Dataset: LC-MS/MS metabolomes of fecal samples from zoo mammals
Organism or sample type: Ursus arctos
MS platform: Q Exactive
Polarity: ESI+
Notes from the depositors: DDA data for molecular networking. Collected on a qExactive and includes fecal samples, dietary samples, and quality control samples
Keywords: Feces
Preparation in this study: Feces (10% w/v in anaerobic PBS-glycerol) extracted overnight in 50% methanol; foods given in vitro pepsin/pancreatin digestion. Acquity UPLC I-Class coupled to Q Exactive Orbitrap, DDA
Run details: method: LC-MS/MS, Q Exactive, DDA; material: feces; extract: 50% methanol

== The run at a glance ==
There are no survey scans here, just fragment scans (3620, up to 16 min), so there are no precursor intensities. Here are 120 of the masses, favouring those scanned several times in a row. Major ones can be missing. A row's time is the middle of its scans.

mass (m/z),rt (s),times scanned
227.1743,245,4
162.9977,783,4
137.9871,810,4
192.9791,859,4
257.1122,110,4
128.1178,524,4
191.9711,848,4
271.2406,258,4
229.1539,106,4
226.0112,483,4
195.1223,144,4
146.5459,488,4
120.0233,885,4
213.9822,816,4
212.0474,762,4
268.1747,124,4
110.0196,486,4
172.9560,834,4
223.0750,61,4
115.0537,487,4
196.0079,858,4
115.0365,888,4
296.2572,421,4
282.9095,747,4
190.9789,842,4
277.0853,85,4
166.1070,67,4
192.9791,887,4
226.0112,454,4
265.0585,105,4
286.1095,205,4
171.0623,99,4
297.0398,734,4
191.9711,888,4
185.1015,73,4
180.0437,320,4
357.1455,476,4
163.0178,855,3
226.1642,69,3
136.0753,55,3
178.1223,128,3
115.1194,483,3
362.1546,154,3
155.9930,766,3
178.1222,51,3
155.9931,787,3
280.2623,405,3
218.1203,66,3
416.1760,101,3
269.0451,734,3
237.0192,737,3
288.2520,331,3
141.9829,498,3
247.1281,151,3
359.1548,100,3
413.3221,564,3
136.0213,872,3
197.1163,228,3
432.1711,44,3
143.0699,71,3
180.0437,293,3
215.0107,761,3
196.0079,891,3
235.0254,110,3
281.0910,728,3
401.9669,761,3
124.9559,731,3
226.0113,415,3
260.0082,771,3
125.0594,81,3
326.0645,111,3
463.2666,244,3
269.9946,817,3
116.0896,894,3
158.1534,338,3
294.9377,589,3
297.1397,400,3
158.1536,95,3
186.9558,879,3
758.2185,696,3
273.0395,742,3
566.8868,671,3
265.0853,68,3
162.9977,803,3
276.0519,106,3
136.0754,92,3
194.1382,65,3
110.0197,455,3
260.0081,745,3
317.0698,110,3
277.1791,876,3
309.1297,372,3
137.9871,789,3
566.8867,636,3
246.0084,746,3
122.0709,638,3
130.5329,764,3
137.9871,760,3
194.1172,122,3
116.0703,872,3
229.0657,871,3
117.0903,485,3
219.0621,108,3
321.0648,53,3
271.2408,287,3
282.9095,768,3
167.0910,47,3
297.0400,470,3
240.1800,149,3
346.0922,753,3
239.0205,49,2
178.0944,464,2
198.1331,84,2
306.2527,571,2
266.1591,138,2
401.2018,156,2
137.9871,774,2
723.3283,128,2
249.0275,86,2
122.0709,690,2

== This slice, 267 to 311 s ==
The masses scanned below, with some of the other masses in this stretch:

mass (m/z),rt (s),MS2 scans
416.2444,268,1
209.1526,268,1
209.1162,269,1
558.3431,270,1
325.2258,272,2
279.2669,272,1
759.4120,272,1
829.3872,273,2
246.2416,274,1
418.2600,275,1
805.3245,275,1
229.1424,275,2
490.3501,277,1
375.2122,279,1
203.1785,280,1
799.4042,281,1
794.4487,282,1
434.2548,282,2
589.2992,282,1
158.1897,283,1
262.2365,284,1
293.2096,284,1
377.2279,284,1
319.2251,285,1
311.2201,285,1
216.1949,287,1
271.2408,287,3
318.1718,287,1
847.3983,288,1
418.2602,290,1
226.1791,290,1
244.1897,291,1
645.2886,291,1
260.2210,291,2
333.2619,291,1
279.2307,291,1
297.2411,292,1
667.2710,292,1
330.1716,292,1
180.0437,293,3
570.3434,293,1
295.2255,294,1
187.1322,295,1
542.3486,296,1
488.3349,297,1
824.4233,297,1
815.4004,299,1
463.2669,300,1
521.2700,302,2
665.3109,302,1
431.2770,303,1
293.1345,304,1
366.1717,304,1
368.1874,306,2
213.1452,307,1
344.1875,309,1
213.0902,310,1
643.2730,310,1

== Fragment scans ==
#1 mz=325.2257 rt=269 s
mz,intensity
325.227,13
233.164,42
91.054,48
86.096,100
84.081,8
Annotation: [M]+ of Denatonium (C21H29N2O); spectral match. CC[N+](CC)(CC(=O)Nc1c(C)cccc1C)Cc1ccccc1.
Peak assignments: 325.227: precursor | 233.164: C14H21N2O+ loss of C7H8 | 91.054: C7H7+ benzyl/tropylium | 86.096: C5H12N+ | 84.081: C5H10N+

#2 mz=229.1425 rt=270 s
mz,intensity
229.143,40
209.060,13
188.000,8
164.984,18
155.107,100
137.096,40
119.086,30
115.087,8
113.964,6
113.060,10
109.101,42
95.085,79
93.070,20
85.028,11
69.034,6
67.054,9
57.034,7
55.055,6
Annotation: C12H21O4+; most likely C12H20O4 as [M+H]+. No structure assigned.
Peak assignments: 229.143: precursor | 155.107: C9H15O2+ loss of C3H6O2 | 137.096: C9H13O+ loss of C3H8O3 | 119.086: C9H11+ | 113.060: C6H9O2+ loss of C6H12O2 | 109.101: C8H13+ loss of C4H8O4 | 95.085: C7H11+ loss of C5H10O4 | 93.070: C7H9+ loss of C5H12O4 | 85.028: C4H5O2+ loss of C8H16O2 | 69.034: C4H5O+ loss of C8H16O3 | 67.054: C5H7+ loss of C7H14O4 | 57.034: C3H5O+ loss of C9H16O3 | 55.055: C4H7+ loss of C8H14O4

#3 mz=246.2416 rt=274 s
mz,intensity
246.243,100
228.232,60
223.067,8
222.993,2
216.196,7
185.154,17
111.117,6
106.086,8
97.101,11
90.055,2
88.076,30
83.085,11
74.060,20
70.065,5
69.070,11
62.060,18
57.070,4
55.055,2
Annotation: C14H32NO2+; most likely C14H31NO2 as [M+H]+. No structure assigned.
Peak assignments: 246.243: precursor | 228.232: C14H30NO+ loss of H2O | 216.196: C12H26NO2+ loss of C2H6 | 111.117: C8H15+ | 106.086: C4H12NO2+ loss of C10H20 | 97.101: C7H13+ | 90.055: C3H8NO2+ loss of C11H24 | 88.076: C4H10NO+ loss of C10H22O | 83.085: C6H11+ | 74.060: C3H8NO+ loss of C11H24O | 70.065: C4H8N+ | 69.070: C5H9+ | 62.060: C2H8NO+ loss of C12H24O | 57.070: C4H9+ loss of C10H23NO2
Chance of each structure for C14H31NO2 [M+H]+: 2-(2-hydroxyethylamino)dodecan-1-ol, CCCCCCCCCCC(CO)NCCO 34% | 1-(2-hydroxyethylamino)dodecan-2-ol, CCCCCCCCCCC(O)CNCCO 9% | other 57%

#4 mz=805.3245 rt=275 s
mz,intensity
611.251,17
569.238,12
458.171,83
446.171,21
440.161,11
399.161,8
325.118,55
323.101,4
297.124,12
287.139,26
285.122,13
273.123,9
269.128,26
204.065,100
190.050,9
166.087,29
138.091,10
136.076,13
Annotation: Likely Ep-PxB-5, C=CC1=C(C)C(=Cc2[nH]c(C3c4[nH]c(Cc5[nH]c(C=O)c(C)c5CCOC5OC(CO)C(O)C(O)C5O)c(C)c4C(=O)C3C(=O)OC)c(CCC(=O)O)c2C)NC1=O or a close isomer (C41H48N4O13, [M+H]+). Likely class: Tetrapyrroles and derivatives.
Peak assignments: 458.171: C26H24N3O5+ | 446.171: C25H24N3O5+ | 440.161: C26H22N3O4+ | 325.118: C18H17N2O4+ | 323.101: C18H15N2O4+ | 297.124: C17H17N2O3+ | 287.139: C16H19N2O3+ | 285.122: C16H17N2O3+ | 273.123: C15H17N2O3+ | 269.128: C16H17N2O2+ | 204.065: C11H10NO3+ | 190.050: C10H8NO3+ | 166.087: C9H12NO2+ | 138.091: C8H12NO+ | 136.076: C8H10NO+

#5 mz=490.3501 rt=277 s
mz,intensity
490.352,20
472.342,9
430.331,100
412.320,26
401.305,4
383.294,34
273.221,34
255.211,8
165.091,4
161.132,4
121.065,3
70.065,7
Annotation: Composition C29H48NO5+; not identified further. Likely class: Steroids and steroid derivatives.
Peak assignments: 490.352: precursor | 472.342: C29H46NO4+ loss of H2O | 430.331: C27H44NO3+ loss of C2H4O2 | 412.320: C27H42NO2+ loss of C2H6O3 | 383.294: C26H39O2+ loss of C3H9NO3 | 273.221: C19H29O+ | 255.211: C19H27+ | 161.132: C12H17+ | 70.065: C4H8N+

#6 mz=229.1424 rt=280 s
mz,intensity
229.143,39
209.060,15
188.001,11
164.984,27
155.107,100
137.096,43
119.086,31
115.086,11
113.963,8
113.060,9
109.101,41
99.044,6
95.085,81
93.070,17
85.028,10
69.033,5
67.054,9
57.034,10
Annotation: C12H21O4+; most likely C12H20O4 as [M+H]+. No structure assigned.
Peak assignments: 229.143: precursor | 155.107: C9H15O2+ loss of C3H6O2 | 137.096: C9H13O+ loss of C3H8O3 | 119.086: C9H11+ | 113.060: C6H9O2+ loss of C6H12O2 | 109.101: C8H13+ loss of C4H8O4 | 99.044: C5H7O2+ loss of C7H14O2 | 95.085: C7H11+ loss of C5H10O4 | 93.070: C7H9+ loss of C5H12O4 | 85.028: C4H5O2+ loss of C8H16O2 | 69.033: C4H5O+ loss of C8H16O3 | 67.054: C5H7+ loss of C7H14O4 | 57.034: C3H5O+ loss of C9H16O3

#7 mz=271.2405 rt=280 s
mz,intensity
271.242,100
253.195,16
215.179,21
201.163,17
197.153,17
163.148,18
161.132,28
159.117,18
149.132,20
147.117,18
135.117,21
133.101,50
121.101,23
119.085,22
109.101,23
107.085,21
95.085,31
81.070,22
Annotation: Composition C20H31+; not identified further.
Peak assignments: 271.242: precursor | 215.179: C16H23+ loss of C4H8 | 201.163: C15H21+ loss of C5H10 | 163.148: C12H19+ loss of C8H12 | 161.132: C12H17+ loss of C8H14 | 159.117: C12H15+ loss of C8H16 | 149.132: C11H17+ loss of C9H14 | 147.117: C11H15+ loss of C9H16 | 135.117: C10H15+ loss of C10H16 | 133.101: C10H13+ loss of C10H18 | 121.101: C9H13+ loss of C11H18 | 119.085: C9H11+ loss of C11H20 | 109.101: C8H13+ loss of C12H18 | 107.085: C8H11+ loss of C12H20 | 95.085: C7H11+ loss of C13H20 | 81.070: C6H9+ loss of C14H22

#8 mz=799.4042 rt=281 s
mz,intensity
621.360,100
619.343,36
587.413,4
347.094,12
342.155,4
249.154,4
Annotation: Ion formula probably C38H64NaO16+.
Peak assignments: 621.360: C32H54NaO10+ loss of C6H10O6 | 619.343: C32H52NaO10+ loss of C6H12O6 | 347.094: C12H20NaO10+

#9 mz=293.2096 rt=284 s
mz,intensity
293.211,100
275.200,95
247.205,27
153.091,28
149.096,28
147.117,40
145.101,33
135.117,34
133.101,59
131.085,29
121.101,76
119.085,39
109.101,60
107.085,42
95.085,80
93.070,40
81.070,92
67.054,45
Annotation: Composition C18H29O3+; not identified further. Likely class: Fatty Acyls.
Peak assignments: 293.211: precursor | 275.200: C18H27O2+ loss of H2O | 247.205: C17H27O+ loss of CH2O2 | 153.091: C9H13O2+ loss of C9H16O | 149.096: C10H13O+ loss of C8H16O2 | 147.117: C11H15+ loss of C7H14O3 | 145.101: C11H13+ loss of C7H16O3 | 135.117: C10H15+ loss of C8H14O3 | 133.101: C10H13+ loss of C8H16O3 | 131.085: C10H11+ loss of C8H18O3 | 121.101: C9H13+ loss of C9H16O3 | 119.085: C9H11+ loss of C9H18O3 | 109.101: C8H13+ loss of C10H16O3 | 107.085: C8H11+ loss of C10H18O3 | 95.085: C7H11+ loss of C11H18O3 | 93.070: C7H9+ | 81.070: C6H9+ | 67.054: C5H7+

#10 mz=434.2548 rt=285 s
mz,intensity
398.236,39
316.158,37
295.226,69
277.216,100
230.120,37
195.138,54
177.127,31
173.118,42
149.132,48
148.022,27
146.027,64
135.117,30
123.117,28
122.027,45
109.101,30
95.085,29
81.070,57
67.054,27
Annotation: C21H40NO6S+; most likely C21H39NO6S as [M+H]+. No structure assigned.
Peak assignments: 398.236: C21H36NO4S+ loss of 2 H2O | 316.158: C15H26NO4S+ loss of C6H14O2 | 295.226: C18H31O3+ loss of C3H9NO3S | 277.216: C18H29O2+ | 230.120: C11H20NO2S+ | 195.138: C12H19O2+ | 177.127: C12H17O+ | 173.118: C9H17O3+ | 149.132: C11H17+ | 148.022: C8H6NS+ | 146.027: C5H8NO2S+ | 135.117: C10H15+ | 123.117: C9H15+ | 122.027: C3H8NO2S+ | 109.101: C8H13+ | 95.085: C7H11+ | 81.070: C6H9+ | 67.054: C5H7+

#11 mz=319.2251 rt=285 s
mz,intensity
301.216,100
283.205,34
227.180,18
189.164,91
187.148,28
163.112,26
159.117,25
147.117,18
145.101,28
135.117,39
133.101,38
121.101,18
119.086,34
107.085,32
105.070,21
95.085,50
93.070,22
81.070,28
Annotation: Composition C20H31O3+; not identified further.
Peak assignments: 301.216: C20H29O2+ loss of H2O | 283.205: C20H27O+ loss of 2 H2O | 227.180: C17H23+ loss of C3H8O3 | 189.164: C14H21+ loss of C6H10O3 | 187.148: C14H19+ loss of C6H12O3 | 163.112: C11H15O+ loss of C9H16O2 | 159.117: C12H15+ loss of C8H16O3 | 147.117: C11H15+ loss of C9H16O3 | 145.101: C11H13+ loss of C9H18O3 | 135.117: C10H15+ loss of C10H16O3 | 133.101: C10H13+ loss of C10H18O3 | 121.101: C9H13+ loss of C11H18O3 | 119.086: C9H11+ | 107.085: C8H11+ | 105.070: C8H9+ | 95.085: C7H11+ | 93.070: C7H9+ | 81.070: C6H9+

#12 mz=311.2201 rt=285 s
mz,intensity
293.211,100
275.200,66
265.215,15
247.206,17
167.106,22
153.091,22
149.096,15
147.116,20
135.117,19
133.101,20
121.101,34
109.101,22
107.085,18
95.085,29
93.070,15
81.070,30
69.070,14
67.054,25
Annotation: Composition C18H31O4+; not identified further.
Peak assignments: 293.211: C18H29O3+ loss of H2O | 275.200: C18H27O2+ loss of 2 H2O | 265.215: C17H29O2+ loss of CH2O2 | 247.206: C17H27O+ loss of CH2O2 + H2O | 167.106: C10H15O2+ loss of C8H16O2 | 153.091: C9H13O2+ loss of C9H18O2 | 149.096: C10H13O+ loss of C8H18O3 | 147.116: C11H15+ loss of C7H16O4 | 135.117: C10H15+ loss of C8H16O4 | 133.101: C10H13+ loss of C8H18O4 | 121.101: C9H13+ loss of C9H18O4 | 109.101: C8H13+ | 107.085: C8H11+ | 95.085: C7H11+ | 93.070: C7H9+ | 81.070: C6H9+ | 69.070: C5H9+ | 67.054: C5H7+

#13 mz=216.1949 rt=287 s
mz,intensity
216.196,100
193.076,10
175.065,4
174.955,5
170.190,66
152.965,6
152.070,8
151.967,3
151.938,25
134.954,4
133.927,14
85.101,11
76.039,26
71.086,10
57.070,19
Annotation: C12H26NO2+; most likely C12H25NO2 as [M+H]+. No structure assigned.
Peak assignments: 216.196: precursor | 170.190: C11H24N+ loss of CH2O2 | 85.101: C6H13+ loss of C6H13NO2 | 76.039: C2H6NO2+ loss of C10H20 | 71.086: C5H11+ loss of C7H15NO2 | 57.070: C4H9+ loss of C8H17NO2

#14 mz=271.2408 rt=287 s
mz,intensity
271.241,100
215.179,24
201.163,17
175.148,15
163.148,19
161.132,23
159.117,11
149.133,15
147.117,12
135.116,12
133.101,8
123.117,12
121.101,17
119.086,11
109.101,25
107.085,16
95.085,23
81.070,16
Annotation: Composition C20H31+; not identified further.
Peak assignments: 271.241: precursor | 215.179: C16H23+ loss of C4H8 | 201.163: C15H21+ loss of C5H10 | 175.148: C13H19+ loss of C7H12 | 163.148: C12H19+ loss of C8H12 | 161.132: C12H17+ loss of C8H14 | 159.117: C12H15+ loss of C8H16 | 149.133: C11H17+ loss of C9H14 | 147.117: C11H15+ loss of C9H16 | 135.116: C10H15+ loss of C10H16 | 133.101: C10H13+ loss of C10H18 | 123.117: C9H15+ loss of C11H16 | 121.101: C9H13+ loss of C11H18 | 119.086: C9H11+ loss of C11H20 | 109.101: C8H13+ loss of C12H18 | 107.085: C8H11+ loss of C12H20 | 95.085: C7H11+ loss of C13H20 | 81.070: C6H9+ loss of C14H22

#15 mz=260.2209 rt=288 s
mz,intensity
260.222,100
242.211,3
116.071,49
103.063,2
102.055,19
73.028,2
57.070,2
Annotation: C14H30NO3+; most likely C14H29NO3 as [M+H]+. No structure assigned.
Peak assignments: 260.222: precursor | 242.211: C14H28NO2+ loss of H2O | 116.071: C5H10NO2+ loss of C9H20O | 102.055: C4H8NO2+ loss of C10H22O

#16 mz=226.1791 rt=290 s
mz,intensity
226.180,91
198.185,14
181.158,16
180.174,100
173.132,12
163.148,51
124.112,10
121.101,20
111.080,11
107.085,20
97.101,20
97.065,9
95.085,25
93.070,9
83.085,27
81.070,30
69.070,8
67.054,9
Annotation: Composition C13H24NO2+; not identified further.
Peak assignments: 226.180: precursor | 198.185: C12H24NO+ loss of CO | 181.158: C12H21O+ loss of CH3NO | 180.174: C12H22N+ loss of CH2O2 | 173.132: C13H17+ loss of 2 H2O + NH3 | 163.148: C12H19+ loss of CH5NO2 | 124.112: C8H14N+ loss of C5H10O2 | 121.101: C9H13+ loss of C4H11NO2 | 111.080: C7H11O+ loss of C6H13NO | 107.085: C8H11+ loss of C5H13NO2 | 97.101: C7H13+ loss of C6H11NO2 | 97.065: C6H9O+ loss of C7H15NO | 95.085: C7H11+ loss of C6H13NO2 | 93.070: C7H9+ loss of C6H15NO2 | 83.085: C6H11+ loss of C7H13NO2 | 81.070: C6H9+ loss of C7H15NO2 | 69.070: C5H9+ loss of C8H15NO2 | 67.054: C5H7+ loss of C8H17NO2

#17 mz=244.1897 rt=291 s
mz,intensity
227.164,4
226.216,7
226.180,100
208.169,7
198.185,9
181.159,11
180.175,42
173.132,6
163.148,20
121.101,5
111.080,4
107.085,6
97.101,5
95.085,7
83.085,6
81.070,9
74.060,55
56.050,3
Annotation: C13H26NO3+; most likely C13H25NO3 as [M+H]+. No structure assigned.
Peak assignments: 226.180: C13H24NO2+ loss of H2O | 208.169: C13H22NO+ loss of 2 H2O | 198.185: C12H24NO+ loss of CH2O2 | 181.159: C12H21O+ loss of CH5NO2 | 180.175: C12H22N+ loss of CH2O2 + H2O | 173.132: C13H17+ | 163.148: C12H19+ | 121.101: C9H13+ | 107.085: C8H11+ | 97.101: C7H13+ loss of C6H13NO3 | 95.085: C7H11+ loss of C6H15NO3 | 83.085: C6H11+ loss of C7H15NO3 | 81.070: C6H9+ loss of C7H17NO3 | 74.060: C3H8NO+ loss of C10H18O2
Chance of each structure for C13H25NO3 [M+H]+: 13-amino-13-oxotridecanoic acid, NC(=O)CCCCCCCCCCCC(=O)O (in silico) 21% | other 79%

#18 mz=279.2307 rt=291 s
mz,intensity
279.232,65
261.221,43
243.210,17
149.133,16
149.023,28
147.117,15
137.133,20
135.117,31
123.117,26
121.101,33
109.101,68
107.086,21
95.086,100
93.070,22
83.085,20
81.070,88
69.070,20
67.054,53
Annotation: Composition C18H31O2+; not identified further. Likely class: Fatty Acyls.
Peak assignments: 279.232: precursor | 261.221: C18H29O+ loss of H2O | 243.210: C18H27+ loss of 2 H2O | 149.133: C11H17+ loss of C7H14O2 | 147.117: C11H15+ loss of C7H16O2 | 137.133: C10H17+ loss of C8H14O2 | 135.117: C10H15+ loss of C8H16O2 | 123.117: C9H15+ loss of C9H16O2 | 121.101: C9H13+ loss of C9H18O2 | 109.101: C8H13+ loss of C10H18O2 | 107.086: C8H11+ loss of C10H20O2 | 95.086: C7H11+ loss of C11H20O2 | 93.070: C7H9+ loss of C11H22O2 | 83.085: C6H11+ loss of C12H20O2 | 81.070: C6H9+ loss of C12H22O2 | 69.070: C5H9+ | 67.054: C5H7+

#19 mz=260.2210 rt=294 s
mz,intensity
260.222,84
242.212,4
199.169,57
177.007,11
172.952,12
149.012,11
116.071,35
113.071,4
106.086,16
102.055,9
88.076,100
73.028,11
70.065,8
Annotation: C14H30NO3+; most likely C14H29NO3 as [M+H]+. No structure assigned.
Peak assignments: 260.222: precursor | 242.212: C14H28NO2+ loss of H2O | 199.169: C12H23O2+ loss of C2H7NO | 116.071: C5H10NO2+ loss of C9H20O | 106.086: C4H12NO2+ loss of C10H18O | 102.055: C4H8NO2+ loss of C10H22O | 88.076: C4H10NO+ loss of C10H20O2 | 73.028: C3H5O2+ loss of C11H25NO | 70.065: C4H8N+ loss of C10H22O3
Chance of each structure for C14H29NO3 [M+H]+: N,N-bis(2-hydroxyethyl)decanamide, CCCCCCCCCC(=O)N(CCO)CCO 41% | other 59%

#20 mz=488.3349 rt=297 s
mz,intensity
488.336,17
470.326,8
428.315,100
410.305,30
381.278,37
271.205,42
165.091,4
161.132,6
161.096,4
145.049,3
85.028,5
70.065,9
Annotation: Composition C29H46NO5+; not identified further. Likely class: Steroids and steroid derivatives.
Peak assignments: 488.336: precursor | 470.326: C29H44NO4+ loss of H2O | 428.315: C27H42NO3+ loss of C2H4O2 | 410.305: C27H40NO2+ loss of C2H6O3 | 381.278: C26H37O2+ loss of C3H9NO3 | 271.205: C19H27O+ | 165.091: C10H13O2+ | 161.132: C12H17+ | 85.028: C4H5O2+ | 70.065: C4H8N+

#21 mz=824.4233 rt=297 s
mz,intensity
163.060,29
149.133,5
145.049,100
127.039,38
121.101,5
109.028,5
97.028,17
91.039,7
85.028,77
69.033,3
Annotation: C38H66NO18+; most likely C38H62O18 as [M+NH4]+. No structure assigned. Likely class: Prenol lipids.
Peak assignments: 163.060: C6H11O5+ | 149.133: C11H17+ | 145.049: C6H9O4+ | 127.039: C6H7O3+ | 121.101: C9H13+ | 109.028: C6H5O2+ | 97.028: C5H5O2+ | 91.039: C3H7O3+ | 85.028: C4H5O2+
Chance of each structure for C38H62O18 [M+NH4]+: CC1CCC(C)(C(=O)OC2OC(CO)C(O)C(O)C2O)C2CCC34CCC(OC5OC(CO)C(O)C(O)C5OC5OC(CO)C(O)C(O)C5O)(CCC3C12C)C4 15% | CC1CC23CCC4C(C)(C(=O)OC5OC(CO)C(O)C(O)C5O)CCCC4(C)C2CCC1(OC1OC(CO)C(O)C(O)C1OC1OC(CO)C(O)C(O)C1O)C3 6% | other 79%

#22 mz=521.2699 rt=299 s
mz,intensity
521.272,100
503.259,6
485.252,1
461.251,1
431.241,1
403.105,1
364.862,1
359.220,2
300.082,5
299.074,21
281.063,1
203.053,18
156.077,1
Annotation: C26H42NaO9+; most likely C26H42O9 as [M+Na]+. No structure assigned.
Peak assignments: 521.272: precursor | 461.251: C24H38NaO7+ loss of C2H4O2 | 431.241: C23H36NaO6+ loss of C3H6O3 | 359.220: C20H32NaO4+ loss of C6H10O5 | 299.074: C11H16NaO8+ | 203.053: C6H12NaO6+

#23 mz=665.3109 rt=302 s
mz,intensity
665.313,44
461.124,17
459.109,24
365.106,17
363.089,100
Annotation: C32H50NaO13+; most likely C32H50O13 as [M+Na]+. No structure assigned.
Peak assignments: 665.313: precursor | 459.109: C17H24NaO13+ | 363.089: C12H20NaO11+
Chance of each structure for C32H50O13 [M+Na]+: Steviolbioside, C=C1CC23CCC4C(C)(C(=O)O)CCCC4(C)C2CCC1(OC1OC(CO)C(O)C(O)C1OC1OC(CO)C(O)C(O)C1O)C3 11% | other 89%

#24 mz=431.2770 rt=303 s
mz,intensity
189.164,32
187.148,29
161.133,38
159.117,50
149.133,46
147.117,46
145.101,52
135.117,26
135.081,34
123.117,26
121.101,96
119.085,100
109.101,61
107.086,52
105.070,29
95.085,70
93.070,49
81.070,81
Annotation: Composition C26H39O5+; not identified further.
Peak assignments: 189.164: C14H21+ | 187.148: C14H19+ | 161.133: C12H17+ | 159.117: C12H15+ | 149.133: C11H17+ | 147.117: C11H15+ | 145.101: C11H13+ | 135.117: C10H15+ | 135.081: C9H11O+ | 123.117: C9H15+ | 121.101: C9H13+ | 119.085: C9H11+ | 109.101: C8H13+ | 107.086: C8H11+ | 105.070: C8H9+ | 95.085: C7H11+ | 93.070: C7H9+ | 81.070: C6H9+

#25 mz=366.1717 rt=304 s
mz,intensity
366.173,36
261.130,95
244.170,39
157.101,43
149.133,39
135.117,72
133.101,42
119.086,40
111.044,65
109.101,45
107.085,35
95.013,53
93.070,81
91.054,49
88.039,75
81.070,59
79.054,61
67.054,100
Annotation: Ion formula probably C19H28NO4S+.
Peak assignments: 366.173: precursor | 261.130: C16H21OS+ loss of C3H7NO3 | 244.170: C16H22NO+ loss of C3H6O3S | 157.101: C12H13+ | 149.133: C11H17+ | 135.117: C10H15+ | 133.101: C10H13+ | 119.086: C9H11+ | 111.044: C6H7O2+ | 109.101: C8H13+ | 107.085: C8H11+ | 95.013: C5H3O2+ | 93.070: C7H9+ | 91.054: C7H7+ | 88.039: C3H6NO2+ | 81.070: C6H9+ | 79.054: C6H7+ | 67.054: C5H7+

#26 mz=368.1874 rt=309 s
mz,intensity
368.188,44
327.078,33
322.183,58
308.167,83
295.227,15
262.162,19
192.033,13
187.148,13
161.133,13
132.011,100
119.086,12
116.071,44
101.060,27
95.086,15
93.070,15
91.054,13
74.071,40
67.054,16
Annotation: C19H30NO4S+; most likely C19H29NO4S as [M+H]+. No structure assigned.
Peak assignments: 368.188: precursor | 322.183: C18H28NO2S+ loss of CH2O2 | 308.167: C17H26NO2S+ loss of C2H4O2 | 262.162: C16H24NS+ loss of C3H6O4 | 192.033: C6H10NO4S+ loss of C13H20 | 187.148: C14H19+ loss of C5H11NO4S | 161.133: C12H17+ | 132.011: C4H6NO2S+ | 119.086: C9H11+ | 116.071: C5H10NO2+ | 101.060: C5H9O2+ | 95.086: C7H11+ | 93.070: C7H9+ | 91.054: C7H7+ | 67.054: C5H7+

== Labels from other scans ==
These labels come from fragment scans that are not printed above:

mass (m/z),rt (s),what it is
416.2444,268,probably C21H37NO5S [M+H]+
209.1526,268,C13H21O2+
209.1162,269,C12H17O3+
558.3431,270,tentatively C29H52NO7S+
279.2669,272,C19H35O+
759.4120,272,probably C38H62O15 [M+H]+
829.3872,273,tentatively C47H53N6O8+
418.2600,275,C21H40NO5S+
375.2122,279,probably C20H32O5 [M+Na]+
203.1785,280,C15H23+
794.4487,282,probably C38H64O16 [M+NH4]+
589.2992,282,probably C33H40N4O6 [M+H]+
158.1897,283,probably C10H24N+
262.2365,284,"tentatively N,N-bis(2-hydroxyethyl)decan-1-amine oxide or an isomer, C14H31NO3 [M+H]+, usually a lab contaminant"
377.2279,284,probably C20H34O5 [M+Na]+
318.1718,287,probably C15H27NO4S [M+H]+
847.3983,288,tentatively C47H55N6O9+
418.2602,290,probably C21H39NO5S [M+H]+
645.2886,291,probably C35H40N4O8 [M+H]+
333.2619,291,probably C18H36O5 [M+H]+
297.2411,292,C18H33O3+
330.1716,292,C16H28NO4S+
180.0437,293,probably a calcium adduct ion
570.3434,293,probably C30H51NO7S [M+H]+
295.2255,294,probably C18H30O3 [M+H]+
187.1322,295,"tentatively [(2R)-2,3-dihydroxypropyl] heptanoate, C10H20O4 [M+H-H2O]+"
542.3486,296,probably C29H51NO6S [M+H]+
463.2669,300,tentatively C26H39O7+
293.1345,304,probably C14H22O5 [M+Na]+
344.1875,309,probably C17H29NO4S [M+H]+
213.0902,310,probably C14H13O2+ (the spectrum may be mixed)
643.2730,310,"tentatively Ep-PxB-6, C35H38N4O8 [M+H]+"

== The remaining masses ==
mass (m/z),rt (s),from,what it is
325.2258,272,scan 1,"putatively Denatonium, C21H29N2O [M]+, usually a lab contaminant"
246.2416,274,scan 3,probably C14H31NO2 [M+H]+
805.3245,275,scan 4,"likely Ep-PxB-5 or an isomer, C41H48N4O13 [M+H]+"
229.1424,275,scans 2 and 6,probably C12H20O4 [M+H]+
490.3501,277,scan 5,C29H48NO5+
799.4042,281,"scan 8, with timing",probably [M+Na]+ of the molecule that gives 794.4487 (C38H64O16)
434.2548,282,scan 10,probably C21H39NO6S [M+H]+
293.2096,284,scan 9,C18H29O3+
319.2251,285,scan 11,C20H31O3+
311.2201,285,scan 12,C18H31O4+
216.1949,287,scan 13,probably C12H25NO2 [M+H]+
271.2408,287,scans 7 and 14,C20H31+
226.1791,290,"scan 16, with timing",probably [M+H-H2O]+ of the molecule that gives 244.1897 (C13H25NO3)
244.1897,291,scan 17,probably C13H25NO3 [M+H]+
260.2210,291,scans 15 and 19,probably C14H29NO3 [M+H]+
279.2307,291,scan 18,C18H31O2+
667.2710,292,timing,probably [M+Na]+ of the molecule that gives 645.2886 (C35H40N4O8)
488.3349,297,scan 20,C29H46NO5+
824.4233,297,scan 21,probably C38H62O18 [M+NH4]+
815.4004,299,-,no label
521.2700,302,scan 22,probably C26H42O9 [M+Na]+
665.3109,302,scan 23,probably C32H50O13 [M+Na]+
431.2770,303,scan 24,C26H39O5+
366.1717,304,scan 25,tentatively C19H28NO4S+
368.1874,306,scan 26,probably C19H29NO4S [M+H]+
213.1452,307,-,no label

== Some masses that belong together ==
- At 282 s, 2 masses probably come from one molecule, C38H64O16: 794.4487 [M+NH4]+ and 799.4042 [M+Na]+.
- At 291 s, 2 masses probably come from one molecule, C13H25NO3: 244.1897 [M+H]+ and 226.1791 [M+H-H2O]+.
- At 291 s, 2 masses probably come from one molecule, C35H40N4O8: 645.2886 [M+H]+ and 667.2710 [M+Na]+.